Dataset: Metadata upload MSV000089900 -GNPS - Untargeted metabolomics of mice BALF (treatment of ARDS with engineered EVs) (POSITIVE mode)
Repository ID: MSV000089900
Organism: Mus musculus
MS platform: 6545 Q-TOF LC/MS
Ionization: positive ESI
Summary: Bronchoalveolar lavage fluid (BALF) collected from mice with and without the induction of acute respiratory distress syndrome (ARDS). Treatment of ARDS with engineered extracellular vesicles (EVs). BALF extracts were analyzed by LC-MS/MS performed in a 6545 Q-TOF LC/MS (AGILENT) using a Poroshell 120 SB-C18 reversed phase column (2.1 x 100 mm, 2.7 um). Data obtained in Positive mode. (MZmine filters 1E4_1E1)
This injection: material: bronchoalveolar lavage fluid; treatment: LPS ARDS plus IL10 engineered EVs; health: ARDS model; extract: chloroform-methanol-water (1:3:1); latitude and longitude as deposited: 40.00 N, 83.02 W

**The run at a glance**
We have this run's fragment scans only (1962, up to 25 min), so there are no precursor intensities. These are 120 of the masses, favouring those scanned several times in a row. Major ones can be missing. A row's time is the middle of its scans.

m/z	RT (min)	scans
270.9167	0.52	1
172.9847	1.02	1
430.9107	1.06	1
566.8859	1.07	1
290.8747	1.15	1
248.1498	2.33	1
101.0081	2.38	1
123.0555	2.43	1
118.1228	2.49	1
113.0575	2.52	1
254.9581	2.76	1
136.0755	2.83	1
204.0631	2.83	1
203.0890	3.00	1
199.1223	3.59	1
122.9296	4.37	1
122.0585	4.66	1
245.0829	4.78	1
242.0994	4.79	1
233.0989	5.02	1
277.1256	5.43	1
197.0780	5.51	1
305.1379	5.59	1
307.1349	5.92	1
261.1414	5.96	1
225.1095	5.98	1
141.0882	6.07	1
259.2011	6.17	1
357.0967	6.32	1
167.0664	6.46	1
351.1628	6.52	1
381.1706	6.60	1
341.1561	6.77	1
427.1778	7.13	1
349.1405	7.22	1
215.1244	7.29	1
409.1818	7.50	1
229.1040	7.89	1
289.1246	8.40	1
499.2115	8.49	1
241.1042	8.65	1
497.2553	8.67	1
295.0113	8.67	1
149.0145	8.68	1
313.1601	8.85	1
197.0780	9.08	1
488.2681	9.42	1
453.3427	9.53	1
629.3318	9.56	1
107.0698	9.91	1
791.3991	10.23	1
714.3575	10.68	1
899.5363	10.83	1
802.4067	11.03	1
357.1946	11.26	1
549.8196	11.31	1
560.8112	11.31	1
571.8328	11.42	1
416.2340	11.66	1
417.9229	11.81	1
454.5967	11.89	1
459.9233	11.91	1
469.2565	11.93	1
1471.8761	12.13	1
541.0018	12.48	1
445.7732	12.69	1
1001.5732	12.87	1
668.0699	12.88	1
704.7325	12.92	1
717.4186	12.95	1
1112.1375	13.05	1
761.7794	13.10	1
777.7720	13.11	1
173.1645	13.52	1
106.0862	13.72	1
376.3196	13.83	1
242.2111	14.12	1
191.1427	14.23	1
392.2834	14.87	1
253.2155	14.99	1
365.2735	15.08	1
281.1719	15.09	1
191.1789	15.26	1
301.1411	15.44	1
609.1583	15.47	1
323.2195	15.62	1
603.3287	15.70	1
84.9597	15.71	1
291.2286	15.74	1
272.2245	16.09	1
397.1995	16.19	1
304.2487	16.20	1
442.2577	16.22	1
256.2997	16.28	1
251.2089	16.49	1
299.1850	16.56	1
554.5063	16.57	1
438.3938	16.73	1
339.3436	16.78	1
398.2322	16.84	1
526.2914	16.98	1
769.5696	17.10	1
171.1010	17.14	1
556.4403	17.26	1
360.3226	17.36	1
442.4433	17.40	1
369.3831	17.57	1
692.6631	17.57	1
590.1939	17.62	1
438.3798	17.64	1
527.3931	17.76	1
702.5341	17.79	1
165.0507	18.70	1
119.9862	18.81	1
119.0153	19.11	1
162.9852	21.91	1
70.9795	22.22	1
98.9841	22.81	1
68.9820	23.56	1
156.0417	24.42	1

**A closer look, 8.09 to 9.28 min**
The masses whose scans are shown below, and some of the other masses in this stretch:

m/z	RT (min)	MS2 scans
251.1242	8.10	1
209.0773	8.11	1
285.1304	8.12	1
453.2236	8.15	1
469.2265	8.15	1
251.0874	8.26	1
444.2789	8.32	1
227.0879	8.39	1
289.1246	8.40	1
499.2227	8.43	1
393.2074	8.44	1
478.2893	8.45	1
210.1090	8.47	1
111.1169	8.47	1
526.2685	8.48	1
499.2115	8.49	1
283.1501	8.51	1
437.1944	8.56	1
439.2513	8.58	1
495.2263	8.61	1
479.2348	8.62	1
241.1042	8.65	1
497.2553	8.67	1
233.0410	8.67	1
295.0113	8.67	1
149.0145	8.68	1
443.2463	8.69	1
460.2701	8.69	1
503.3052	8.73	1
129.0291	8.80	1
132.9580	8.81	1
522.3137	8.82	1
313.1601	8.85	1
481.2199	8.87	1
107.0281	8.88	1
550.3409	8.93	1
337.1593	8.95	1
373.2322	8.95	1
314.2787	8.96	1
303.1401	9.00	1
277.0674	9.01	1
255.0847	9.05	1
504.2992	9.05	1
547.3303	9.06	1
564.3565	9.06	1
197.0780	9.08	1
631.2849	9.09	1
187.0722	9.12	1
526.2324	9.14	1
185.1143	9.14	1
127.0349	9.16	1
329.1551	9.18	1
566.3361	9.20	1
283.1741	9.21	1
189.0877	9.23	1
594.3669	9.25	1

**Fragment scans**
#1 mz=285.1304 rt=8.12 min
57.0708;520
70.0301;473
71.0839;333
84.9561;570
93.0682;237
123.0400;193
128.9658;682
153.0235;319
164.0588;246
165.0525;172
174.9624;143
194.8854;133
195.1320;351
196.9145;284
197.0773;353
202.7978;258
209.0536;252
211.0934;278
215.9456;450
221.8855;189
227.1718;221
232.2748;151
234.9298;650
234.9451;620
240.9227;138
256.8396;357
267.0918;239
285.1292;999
No annotation.

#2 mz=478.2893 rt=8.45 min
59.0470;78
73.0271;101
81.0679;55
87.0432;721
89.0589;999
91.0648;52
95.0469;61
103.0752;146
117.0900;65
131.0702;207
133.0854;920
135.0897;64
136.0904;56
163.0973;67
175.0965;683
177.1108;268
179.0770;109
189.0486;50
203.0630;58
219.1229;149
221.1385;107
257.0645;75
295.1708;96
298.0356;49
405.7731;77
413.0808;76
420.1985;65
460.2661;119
Unknown.

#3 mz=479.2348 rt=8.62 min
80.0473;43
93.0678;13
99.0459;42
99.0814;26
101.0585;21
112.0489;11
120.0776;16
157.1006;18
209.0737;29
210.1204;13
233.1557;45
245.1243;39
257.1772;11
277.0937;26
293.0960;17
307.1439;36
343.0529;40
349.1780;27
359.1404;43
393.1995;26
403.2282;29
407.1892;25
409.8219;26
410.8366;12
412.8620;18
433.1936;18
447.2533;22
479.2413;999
Neutral losses: C2H6O to 433.1936.

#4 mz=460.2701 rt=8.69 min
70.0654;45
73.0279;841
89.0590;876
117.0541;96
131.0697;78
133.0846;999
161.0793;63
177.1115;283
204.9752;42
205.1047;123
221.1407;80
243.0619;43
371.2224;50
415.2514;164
Ion C19H42NO11+, likely [M+NH4]+ of C19H38O11; structure open. Estimated probability 0.94.
Peak formulas, by exact mass: 415.2514 C18H39O10+ (loss of CH3NO); 371.2224 C16H35O9+ (loss of C3H7NO2); 205.1047 C9H17O5+; 177.1115 C8H17O4+; 161.0793 C7H13O4+; 133.0846 C6H13O3+; 131.0697 C6H11O3+; 117.0541 C5H9O3+; 89.0590 C4H9O2+; 73.0279 C3H5O2+
Ranked candidates for C19H38O11 [M+NH4]+: O=COCCOCCOCCOCCOCCOCCOCCOCCOCCO (in silico): 0.21; something else: 0.79

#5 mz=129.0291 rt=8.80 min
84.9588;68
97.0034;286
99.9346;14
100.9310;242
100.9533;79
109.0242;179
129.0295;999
Likely inorganic or metal-containing ion. A better scan would help confirm this. Estimated probability 0.65.

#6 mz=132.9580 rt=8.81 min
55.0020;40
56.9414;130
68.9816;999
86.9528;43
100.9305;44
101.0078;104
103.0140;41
Likely inorganic or metal-containing ion. Estimated probability 0.80.

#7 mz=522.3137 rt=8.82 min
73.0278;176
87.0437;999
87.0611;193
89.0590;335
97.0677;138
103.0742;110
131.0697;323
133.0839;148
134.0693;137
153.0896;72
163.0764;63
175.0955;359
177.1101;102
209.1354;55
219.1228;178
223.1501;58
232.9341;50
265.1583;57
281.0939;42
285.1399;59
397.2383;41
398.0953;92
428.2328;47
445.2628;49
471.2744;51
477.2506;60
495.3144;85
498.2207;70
Not annotated.

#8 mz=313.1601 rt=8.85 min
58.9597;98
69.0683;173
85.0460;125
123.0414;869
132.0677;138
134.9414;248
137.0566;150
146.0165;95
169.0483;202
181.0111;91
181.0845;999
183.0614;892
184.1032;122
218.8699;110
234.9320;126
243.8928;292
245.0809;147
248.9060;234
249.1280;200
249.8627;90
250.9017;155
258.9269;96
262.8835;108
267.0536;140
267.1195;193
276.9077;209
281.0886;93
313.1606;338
Neutral losses: C2H6O to 267.1195.

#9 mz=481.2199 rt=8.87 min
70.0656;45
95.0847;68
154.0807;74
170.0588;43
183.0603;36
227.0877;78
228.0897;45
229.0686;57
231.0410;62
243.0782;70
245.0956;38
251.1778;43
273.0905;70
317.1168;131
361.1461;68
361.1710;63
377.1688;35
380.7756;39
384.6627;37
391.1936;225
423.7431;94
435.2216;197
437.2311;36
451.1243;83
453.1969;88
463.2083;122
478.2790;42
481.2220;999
Neutral losses: H2O to 463.2083, CO2 to 437.2311.

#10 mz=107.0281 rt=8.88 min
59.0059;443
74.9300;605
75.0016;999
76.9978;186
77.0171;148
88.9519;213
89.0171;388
Neutral losses: H2O to 89.0171, CH2O to 77.0171, CH4O to 75.0016.

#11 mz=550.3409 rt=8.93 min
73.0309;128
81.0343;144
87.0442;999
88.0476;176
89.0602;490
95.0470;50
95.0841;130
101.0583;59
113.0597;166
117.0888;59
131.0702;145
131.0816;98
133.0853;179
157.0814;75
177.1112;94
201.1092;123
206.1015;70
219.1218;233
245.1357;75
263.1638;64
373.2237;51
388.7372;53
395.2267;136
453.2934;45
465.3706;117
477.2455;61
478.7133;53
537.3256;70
Best ion formula, uncertain: C23H52NO13+. A better scan would help confirm this. Estimated probability 0.73.
Peak formulas, by exact mass: 263.1638 C16H23O3+; 245.1357 C12H21O5+; 219.1218 C10H19O5+; 206.1015 C8H16NO5+; 177.1112 C8H17O4+; 133.0853 C6H13O3+; 131.0702 C6H11O3+; 113.0597 C6H9O2+; 101.0583 C5H9O2+; 95.0841 C7H11+; 89.0602 C4H9O2+; 87.0442 C4H7O2+; 81.0343 C5H5O+
Ranked candidates for C23H48O13 [M+NH4]+: COC(O)COCCOCCOCCOCCOCCOCCOCCOCCOCCOCCO: 0.12; OCCOCCOCCOCC(COCCOCCO)(COCCOCCO)COCCOCCO: 0.03; something else: 0.85

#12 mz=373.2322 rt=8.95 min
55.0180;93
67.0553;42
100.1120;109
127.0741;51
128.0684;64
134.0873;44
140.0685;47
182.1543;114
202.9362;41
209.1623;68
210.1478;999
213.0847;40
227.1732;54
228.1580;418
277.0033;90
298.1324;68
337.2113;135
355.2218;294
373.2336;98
Tentatively O=C(O)CCCCC(=O)NCCCCCCNC(=O)CCCCC(=O)O (C18H32N2O6, [M+H]+). Estimated probability 0.64.
Peak formulas, by exact mass: 373.2336 C18H33N2O6+ (precursor); 355.2218 C18H31N2O5+ (loss of H2O); 337.2113 C18H29N2O4+ (loss of 2 H2O); 228.1580 C12H22NO3+; 227.1732 C12H23N2O2+; 213.0847 C9H13N2O4+; 210.1478 C12H20NO2+; 209.1623 C12H21N2O+; 182.1543 C11H20NO+; 140.0685 C7H10NO2+; 127.0741 C7H11O2+; 100.1120 C6H14N+; 67.0553 C5H7+; 55.0180 C3H3O+
Ranked candidates for C18H32N2O6 [M+H]+: O=C(O)CCCCC(=O)NCCCCCCNC(=O)CCCCC(=O)O: 0.64; CC1(C)OC(=O)N(CCCCCCN2C(=O)OC(C)(C)C2(C)O)C1(C)O: 0.04; something else: 0.32

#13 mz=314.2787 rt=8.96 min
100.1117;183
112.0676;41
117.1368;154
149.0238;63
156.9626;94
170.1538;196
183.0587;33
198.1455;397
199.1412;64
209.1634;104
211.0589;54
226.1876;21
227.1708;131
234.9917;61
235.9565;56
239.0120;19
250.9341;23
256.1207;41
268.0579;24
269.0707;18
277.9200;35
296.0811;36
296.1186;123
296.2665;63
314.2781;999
Composition C17H36N3O2+; not identified further. A better scan would help confirm this.

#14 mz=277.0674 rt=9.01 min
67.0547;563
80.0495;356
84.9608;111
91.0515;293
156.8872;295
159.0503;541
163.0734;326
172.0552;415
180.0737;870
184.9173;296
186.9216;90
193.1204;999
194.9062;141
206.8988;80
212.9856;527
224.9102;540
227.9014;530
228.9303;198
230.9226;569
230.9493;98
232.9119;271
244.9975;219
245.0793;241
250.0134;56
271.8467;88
Best ion formula, uncertain: C12H14NaO6+. Another ion of the same compound would help confirm this. Some main peaks are unassigned, so the spectrum may be mixed.

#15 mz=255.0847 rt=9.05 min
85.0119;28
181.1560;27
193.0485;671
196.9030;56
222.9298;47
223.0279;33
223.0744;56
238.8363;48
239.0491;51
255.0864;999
Ion C12H15O6+, likely [M+H]+ of C12H14O6; structure open. A better scan would help confirm this. Estimated probability 0.77.
Peak formulas, by exact mass: 255.0864 C12H15O6+ (precursor); 193.0485 C10H9O4+ (loss of C2H6O2)
Ranked candidates for C12H14O6 [M+H]+: Bis(2-Hydroxyethyl) terephthalate, O=C(OCCO)c1ccc(C(=O)OCCO)cc1: 0.10; bis(2-hydroxyethyl) benzene-1,2-dicarboxylate, O=C(OCCO)c1ccccc1C(=O)OCCO: 0.07; bis(methoxymethyl) benzene-1,2-dicarboxylate, COCOC(=O)c1ccccc1C(=O)OCOC: 0.03; something else: 0.80

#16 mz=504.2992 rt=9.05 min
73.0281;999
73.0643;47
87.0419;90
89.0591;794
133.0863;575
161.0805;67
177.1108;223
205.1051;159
Ion C21H46NO12+, likely [M+NH4]+ of C21H42O12; structure open. Estimated probability 0.93.
Peak formulas, by exact mass: 205.1051 C9H17O5+; 177.1108 C8H17O4+; 161.0805 C7H13O4+; 133.0863 C6H13O3+; 89.0591 C4H9O2+; 73.0643 C4H9O+; 73.0281 C3H5O2+

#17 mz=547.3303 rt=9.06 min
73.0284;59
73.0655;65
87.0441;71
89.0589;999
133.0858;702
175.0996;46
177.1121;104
Likely dodecaethylene glycol, OCCOCCOCCOCCOCCOCCOCCOCCOCCOCCOCCOCCO or a close isomer (C24H50O13, [M+H]+). Estimated probability 0.79.
Peak formulas, by exact mass: 177.1121 C8H17O4+; 133.0858 C6H13O3+; 89.0589 C4H9O2+; 87.0441 C4H7O2+; 73.0655 C4H9O+; 73.0284 C3H5O2+
Ranked candidates for C24H50O13 [M+H]+: dodecaethylene glycol, OCCOCCOCCOCCOCCOCCOCCOCCOCCOCCOCCOCCO: 0.41; something else: 0.59

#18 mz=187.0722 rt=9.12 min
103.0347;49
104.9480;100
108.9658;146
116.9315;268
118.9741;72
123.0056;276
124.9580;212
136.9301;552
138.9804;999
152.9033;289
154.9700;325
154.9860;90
Best ion formula, uncertain: C10H12NaO2+. Another ion of the same compound would help confirm this. Some main peaks are unassigned, so the spectrum may be mixed.

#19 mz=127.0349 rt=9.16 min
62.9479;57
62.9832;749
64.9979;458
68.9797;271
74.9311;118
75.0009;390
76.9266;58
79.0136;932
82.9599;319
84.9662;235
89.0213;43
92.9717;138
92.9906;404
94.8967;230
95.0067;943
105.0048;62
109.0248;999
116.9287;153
Reads as magnesium adduct ion (MgC3H7N2O2+). A better scan would help confirm this. Estimated probability 0.67.

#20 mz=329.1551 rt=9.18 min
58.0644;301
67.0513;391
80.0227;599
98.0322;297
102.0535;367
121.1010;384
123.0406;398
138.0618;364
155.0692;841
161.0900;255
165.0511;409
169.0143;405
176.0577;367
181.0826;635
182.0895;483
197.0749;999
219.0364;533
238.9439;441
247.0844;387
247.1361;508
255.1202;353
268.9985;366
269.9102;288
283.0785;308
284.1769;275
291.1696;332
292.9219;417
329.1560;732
No annotation.

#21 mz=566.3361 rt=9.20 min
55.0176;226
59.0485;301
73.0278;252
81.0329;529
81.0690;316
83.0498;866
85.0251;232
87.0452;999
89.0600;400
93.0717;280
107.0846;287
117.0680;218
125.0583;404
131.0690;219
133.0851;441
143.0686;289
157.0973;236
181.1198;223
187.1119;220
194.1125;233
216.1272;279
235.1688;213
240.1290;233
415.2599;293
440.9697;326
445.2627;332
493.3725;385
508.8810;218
No confident match or formula.

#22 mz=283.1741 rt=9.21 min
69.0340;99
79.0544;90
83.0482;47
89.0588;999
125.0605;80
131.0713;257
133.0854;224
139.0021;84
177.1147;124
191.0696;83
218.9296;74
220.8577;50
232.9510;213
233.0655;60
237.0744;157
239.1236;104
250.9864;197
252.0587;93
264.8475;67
Tentatively Hexaethylene glycol, OCCOCCOCCOCCOCCOCCO (C12H26O7, [M+H]+). Estimated probability 0.58.
Peak formulas, by exact mass: 133.0854 C6H13O3+; 125.0605 C7H9O2+; 89.0588 C4H9O2+; 83.0482 C5H7O+; 79.0544 C6H7+; 69.0340 C4H5O+
Ranked candidates for C12H26O7 [M+H]+: Hexaethylene glycol, OCCOCCOCCOCCOCCOCCO: 0.58; something else: 0.42

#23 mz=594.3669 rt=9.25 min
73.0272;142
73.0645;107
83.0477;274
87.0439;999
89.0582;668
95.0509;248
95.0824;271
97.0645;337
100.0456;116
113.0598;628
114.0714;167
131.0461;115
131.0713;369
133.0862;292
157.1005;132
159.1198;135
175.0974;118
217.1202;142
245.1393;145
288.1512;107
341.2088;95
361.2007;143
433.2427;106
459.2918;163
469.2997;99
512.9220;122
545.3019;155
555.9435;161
No annotation.

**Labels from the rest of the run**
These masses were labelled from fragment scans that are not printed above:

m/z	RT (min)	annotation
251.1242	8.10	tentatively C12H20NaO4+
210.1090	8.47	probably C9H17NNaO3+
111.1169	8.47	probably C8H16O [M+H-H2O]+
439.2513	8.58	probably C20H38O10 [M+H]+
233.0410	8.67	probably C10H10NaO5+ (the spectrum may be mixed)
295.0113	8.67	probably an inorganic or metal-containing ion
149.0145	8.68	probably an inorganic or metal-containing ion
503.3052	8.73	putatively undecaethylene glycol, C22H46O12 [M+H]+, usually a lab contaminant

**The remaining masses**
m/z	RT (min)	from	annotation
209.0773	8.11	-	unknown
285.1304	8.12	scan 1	unknown
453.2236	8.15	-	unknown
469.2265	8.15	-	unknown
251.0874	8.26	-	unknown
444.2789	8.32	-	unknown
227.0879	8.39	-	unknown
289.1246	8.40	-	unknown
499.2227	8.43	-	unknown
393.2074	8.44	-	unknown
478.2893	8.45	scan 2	unknown
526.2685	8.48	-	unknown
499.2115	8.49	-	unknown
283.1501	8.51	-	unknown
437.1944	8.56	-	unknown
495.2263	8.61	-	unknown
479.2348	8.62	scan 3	unknown
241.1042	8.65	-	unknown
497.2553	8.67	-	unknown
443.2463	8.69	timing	probably [M+H]+ of the molecule that gives 460.2701 (C19H38O11)
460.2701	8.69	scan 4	probably C19H38O11 [M+NH4]+
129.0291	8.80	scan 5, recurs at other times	probably an inorganic or metal-containing ion (perhaps background, or a peak's tail)
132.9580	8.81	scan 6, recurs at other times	probably an inorganic or metal-containing ion (perhaps background, or a peak's tail)
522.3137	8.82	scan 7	unknown
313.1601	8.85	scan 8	unknown
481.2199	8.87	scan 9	unknown
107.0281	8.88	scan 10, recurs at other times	unknown (perhaps background, or a peak's tail)
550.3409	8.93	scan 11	tentatively C23H52NO13+
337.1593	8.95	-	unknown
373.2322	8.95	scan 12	tentatively O=C(O)CCCCC(=O)NCCCCCCNC(=O)CCCCC(=O)O, C18H32N2O6 [M+H]+, usually a lab contaminant
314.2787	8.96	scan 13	probably C17H36N3O2+
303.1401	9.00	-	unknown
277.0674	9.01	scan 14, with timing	probably [M+Na]+ of the molecule that gives 255.0847 (C12H14O6)
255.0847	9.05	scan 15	probably C12H14O6 [M+H]+
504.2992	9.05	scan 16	probably C21H42O12 [M+NH4]+
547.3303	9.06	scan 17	likely dodecaethylene glycol or an isomer, C24H50O13 [M+H]+, usually a lab contaminant
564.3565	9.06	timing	probably [M+NH4]+ of the molecule that gives 547.3303 (likely dodecaethylene glycol or an isomer), usually a lab contaminant
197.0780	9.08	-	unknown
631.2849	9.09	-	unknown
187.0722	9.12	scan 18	tentatively C10H12NaO2+ (the spectrum may be mixed)
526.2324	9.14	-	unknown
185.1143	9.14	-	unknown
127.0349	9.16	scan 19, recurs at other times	probably a magnesium adduct ion (perhaps background, or a peak's tail)
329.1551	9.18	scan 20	unknown
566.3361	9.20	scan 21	unknown
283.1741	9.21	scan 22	tentatively Hexaethylene glycol, C12H26O7 [M+H]+, usually a lab contaminant
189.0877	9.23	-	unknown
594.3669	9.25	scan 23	unknown

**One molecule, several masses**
- At 8.69 min, 2 masses probably come from one molecule, C19H38O11: 460.2701 [M+NH4]+ and 443.2463 [M+H]+.
- At 9.05 min, 2 masses probably come from one molecule, C12H14O6: 255.0847 [M+H]+ and 277.0674 [M+Na]+.
- At 9.06 min, 2 masses probably come from one molecule, likely dodecaethylene glycol or an isomer (C24H50O13), usually a lab contaminant: 547.3303 [M+H]+ and 564.3565 [M+NH4]+.